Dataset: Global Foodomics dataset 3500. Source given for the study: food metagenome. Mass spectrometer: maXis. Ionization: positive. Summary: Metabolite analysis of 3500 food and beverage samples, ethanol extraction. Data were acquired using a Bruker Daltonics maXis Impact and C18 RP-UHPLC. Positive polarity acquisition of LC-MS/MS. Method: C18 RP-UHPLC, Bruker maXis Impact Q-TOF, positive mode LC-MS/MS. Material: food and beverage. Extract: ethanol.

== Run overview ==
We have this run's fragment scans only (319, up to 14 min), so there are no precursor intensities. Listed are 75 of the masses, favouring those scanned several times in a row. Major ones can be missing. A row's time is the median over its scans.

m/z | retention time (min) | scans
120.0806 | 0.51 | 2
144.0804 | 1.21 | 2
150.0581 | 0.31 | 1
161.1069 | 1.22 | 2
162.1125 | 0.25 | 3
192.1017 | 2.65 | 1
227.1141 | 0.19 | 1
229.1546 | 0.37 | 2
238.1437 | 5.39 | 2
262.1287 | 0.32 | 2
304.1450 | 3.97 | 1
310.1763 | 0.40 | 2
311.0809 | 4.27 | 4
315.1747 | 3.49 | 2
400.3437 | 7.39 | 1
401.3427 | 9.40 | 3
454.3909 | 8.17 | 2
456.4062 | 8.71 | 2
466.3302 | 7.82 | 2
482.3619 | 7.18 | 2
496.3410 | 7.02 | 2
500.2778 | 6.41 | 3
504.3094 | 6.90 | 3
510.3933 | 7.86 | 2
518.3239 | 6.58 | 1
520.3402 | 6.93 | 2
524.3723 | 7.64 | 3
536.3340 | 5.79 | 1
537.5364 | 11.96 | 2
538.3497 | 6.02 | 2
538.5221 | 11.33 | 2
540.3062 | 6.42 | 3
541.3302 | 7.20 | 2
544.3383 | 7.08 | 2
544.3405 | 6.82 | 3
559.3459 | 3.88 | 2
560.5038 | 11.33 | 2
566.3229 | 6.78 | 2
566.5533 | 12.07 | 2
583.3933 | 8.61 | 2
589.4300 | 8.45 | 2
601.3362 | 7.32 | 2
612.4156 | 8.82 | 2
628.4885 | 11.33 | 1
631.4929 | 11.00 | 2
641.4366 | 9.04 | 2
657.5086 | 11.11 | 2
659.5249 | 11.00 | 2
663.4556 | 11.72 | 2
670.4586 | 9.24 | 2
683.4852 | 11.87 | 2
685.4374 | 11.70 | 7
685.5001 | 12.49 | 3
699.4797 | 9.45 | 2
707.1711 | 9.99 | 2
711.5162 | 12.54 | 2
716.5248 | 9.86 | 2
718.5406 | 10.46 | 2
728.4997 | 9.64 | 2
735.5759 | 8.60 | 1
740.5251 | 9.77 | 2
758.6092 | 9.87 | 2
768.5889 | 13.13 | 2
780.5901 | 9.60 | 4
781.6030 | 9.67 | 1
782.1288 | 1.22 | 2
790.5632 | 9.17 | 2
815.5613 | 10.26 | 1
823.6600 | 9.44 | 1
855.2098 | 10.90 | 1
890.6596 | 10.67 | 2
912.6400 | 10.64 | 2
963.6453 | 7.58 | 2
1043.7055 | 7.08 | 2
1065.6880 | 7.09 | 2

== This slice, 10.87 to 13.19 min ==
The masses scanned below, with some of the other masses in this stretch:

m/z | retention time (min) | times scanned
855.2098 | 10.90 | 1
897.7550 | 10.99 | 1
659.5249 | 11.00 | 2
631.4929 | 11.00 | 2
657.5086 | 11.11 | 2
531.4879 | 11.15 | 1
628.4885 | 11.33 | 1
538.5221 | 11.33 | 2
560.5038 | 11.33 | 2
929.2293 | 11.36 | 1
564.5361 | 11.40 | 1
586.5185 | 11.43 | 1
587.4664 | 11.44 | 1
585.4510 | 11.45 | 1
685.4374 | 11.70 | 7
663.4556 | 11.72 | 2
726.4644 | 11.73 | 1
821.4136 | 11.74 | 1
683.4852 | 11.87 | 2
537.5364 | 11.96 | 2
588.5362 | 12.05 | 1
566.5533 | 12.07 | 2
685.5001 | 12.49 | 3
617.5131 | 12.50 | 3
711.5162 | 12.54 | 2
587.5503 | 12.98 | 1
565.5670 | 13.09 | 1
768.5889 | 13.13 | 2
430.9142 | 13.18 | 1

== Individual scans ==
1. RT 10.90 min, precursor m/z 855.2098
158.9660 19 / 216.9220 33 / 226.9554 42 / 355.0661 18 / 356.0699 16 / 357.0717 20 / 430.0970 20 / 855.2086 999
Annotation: Likely siloxane background ion. This scan alone may not settle the call. (p = 0.93)

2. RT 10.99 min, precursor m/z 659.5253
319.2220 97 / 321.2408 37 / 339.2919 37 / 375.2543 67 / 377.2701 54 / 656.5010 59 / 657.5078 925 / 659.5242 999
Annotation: The ion is C39H72NaO6+.

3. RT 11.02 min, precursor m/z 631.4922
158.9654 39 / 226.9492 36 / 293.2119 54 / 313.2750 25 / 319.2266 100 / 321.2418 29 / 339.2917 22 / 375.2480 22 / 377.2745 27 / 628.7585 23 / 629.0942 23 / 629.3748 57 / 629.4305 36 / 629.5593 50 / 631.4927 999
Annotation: Best ion formula, uncertain: C37H68NaO6+. This scan alone may not settle the call.

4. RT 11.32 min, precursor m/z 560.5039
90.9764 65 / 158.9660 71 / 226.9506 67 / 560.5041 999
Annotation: Best ion formula, uncertain: C36H66NO3+. This scan alone may not settle the call.

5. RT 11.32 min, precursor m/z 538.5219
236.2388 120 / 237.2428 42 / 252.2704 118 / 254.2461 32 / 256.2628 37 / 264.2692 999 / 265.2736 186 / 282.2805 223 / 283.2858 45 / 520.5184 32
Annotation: Cer 18:1;O2/16:0, C34H67NO3, [M+H]+; ceramide by its class-specific fragments.
Assigned peaks:
m/z 282.2805 C18H36NO+
m/z 264.2692 C18H34N+
m/z 252.2704 C17H34N+
m/z 236.2388 C16H30N+

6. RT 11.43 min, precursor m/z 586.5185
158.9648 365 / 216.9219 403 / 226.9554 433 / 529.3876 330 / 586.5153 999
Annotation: Best ion formula, uncertain: C38H68NO3+. This scan alone may not settle the call.

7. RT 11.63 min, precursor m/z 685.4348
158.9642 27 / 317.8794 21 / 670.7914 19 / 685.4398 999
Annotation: The ion is C42H63NaO4P+. This ion alone may not settle the call.

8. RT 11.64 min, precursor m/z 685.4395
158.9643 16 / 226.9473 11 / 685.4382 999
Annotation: The ion is C42H63NaO4P+. This ion alone may not settle the call.

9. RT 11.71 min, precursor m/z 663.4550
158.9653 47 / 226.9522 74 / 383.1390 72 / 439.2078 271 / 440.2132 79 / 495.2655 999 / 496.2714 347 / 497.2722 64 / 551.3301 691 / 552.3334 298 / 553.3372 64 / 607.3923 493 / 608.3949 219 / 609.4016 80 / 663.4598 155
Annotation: Tris(2,4-di-tert-butylphenyl)phosphate, C42H63O4P, [M+H]+, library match (level 2). SMILES c1cc(OP(=O)(Oc2ccc(C(C)(C)C)cc2C(C)(C)C)Oc2ccc(C(C)(C)C)cc2C(C)(C)C)c(C(C)(C)C)cc1C(C)(C)C. Belongs to Organic acids and derivatives / Organic phosphoric acids and derivatives.
Assigned peaks:
m/z 663.4598 C42H64O4P+ (precursor)
m/z 609.4016 C38H58O4P+ (C4H6 lost)
m/z 607.3923 C38H56O4P+ (C4H8 lost)
m/z 551.3301 C34H48O4P+
m/z 495.2655 C30H40O4P+
m/z 383.1390 C22H24O4P+

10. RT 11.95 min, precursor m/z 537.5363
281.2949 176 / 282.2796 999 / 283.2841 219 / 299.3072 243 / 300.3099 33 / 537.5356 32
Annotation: [M+H]+ of C34H68N2O2; a weak lead is N-[2-(hexadecanoylamino)ethyl]hexadecanamide, CCCCCCCCCCCCCCCC(=O)NCCNC(=O)CCCCCCCCCCCCCCC or something close to it. (p = 0.68). Class: Fatty Acyls.
Assigned peaks:
m/z 537.5356 C34H69N2O2+ (precursor)
m/z 299.3072 C18H39N2O+
m/z 282.2796 C18H36NO+
m/z 281.2949 C18H37N2+

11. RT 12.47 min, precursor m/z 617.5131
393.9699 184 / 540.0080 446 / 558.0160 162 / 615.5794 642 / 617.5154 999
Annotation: Likely inorganic or metal-containing ion. This scan alone may not settle the call. (p = 0.78)

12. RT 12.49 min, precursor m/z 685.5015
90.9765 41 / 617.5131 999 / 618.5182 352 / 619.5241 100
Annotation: Candidate ion formulas, none certain: C46H69O2S+, score 0.11.

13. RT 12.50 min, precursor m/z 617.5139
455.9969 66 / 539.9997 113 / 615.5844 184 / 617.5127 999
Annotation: Likely inorganic or metal-containing ion. This scan alone may not settle the call. (p = 0.78)

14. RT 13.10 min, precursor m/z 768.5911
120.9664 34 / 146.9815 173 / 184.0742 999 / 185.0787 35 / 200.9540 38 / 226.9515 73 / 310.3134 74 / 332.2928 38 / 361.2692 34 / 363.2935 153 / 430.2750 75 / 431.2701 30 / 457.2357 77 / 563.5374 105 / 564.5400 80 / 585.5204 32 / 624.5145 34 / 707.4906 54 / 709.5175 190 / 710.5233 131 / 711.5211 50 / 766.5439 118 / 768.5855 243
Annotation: Precursor loses C3H9N to 709.5175. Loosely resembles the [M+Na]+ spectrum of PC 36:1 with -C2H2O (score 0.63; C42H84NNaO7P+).

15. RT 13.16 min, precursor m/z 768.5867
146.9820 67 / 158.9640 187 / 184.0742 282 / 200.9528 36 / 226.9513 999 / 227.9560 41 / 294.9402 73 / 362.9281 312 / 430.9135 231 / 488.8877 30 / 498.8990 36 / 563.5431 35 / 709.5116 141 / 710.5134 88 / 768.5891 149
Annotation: Best ion formula, uncertain: C42H84NNaO7P+. Some main peaks are unassigned, so the spectrum may be mixed.

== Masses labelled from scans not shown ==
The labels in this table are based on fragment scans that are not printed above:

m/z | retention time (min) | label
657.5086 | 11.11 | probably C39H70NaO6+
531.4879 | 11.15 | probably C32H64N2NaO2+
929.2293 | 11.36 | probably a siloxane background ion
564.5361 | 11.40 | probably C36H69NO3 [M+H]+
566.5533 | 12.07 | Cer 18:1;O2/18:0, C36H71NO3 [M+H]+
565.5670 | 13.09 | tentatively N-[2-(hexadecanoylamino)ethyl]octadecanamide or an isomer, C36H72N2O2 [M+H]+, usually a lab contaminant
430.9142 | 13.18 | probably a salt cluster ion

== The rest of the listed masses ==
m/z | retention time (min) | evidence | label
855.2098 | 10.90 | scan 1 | probably a siloxane background ion
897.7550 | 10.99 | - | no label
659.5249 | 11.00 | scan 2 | probably C39H72NaO6+
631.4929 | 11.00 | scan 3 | tentatively C37H68NaO6+
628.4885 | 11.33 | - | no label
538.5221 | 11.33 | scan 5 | Cer 18:1;O2/16:0, C34H67NO3 [M+H]+
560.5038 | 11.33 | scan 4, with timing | tentatively C36H66NO3+, though it may just be [M+Na]+ of the molecule that gives 538.5221 (Cer 18:1;O2/16:0)
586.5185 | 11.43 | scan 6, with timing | tentatively C38H68NO3+, though it may just be [M+Na]+ of the molecule that gives 564.5361 (C36H69NO3)
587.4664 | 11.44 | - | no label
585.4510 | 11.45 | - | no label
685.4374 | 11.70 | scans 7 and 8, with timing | probably [M+Na]+ of the molecule that gives 663.4556 (putatively Tris(2,4-di-tert-butylphenyl)phosphate), usually a lab contaminant
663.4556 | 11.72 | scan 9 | putatively Tris(2,4-di-tert-butylphenyl)phosphate, C42H63O4P [M+H]+, usually a lab contaminant
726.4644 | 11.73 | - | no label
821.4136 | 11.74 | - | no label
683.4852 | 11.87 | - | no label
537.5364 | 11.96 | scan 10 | tentatively N-[2-(hexadecanoylamino)ethyl]hexadecanamide or an isomer, C34H68N2O2 [M+H]+, usually a lab contaminant
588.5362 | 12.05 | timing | probably [M+Na]+ of the molecule that gives 566.5533 (Cer 18:1;O2/18:0)
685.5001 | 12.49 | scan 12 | no label
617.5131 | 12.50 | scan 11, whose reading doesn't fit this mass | no label
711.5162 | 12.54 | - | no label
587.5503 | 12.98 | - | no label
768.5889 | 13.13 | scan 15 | tentatively C42H84NNaO7P+ (the spectrum may be mixed)

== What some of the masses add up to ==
- At 11.72 min, 2 masses probably come from one molecule, putatively Tris(2,4-di-tert-butylphenyl)phosphate (C42H63O4P), usually a lab contaminant: 663.4556 [M+H]+ and 685.4374 [M+Na]+.
- At 12.07 min, 2 masses probably come from one molecule, Cer 18:1;O2/18:0 (C36H71NO3): 566.5533 [M+H]+ and 588.5362 [M+Na]+.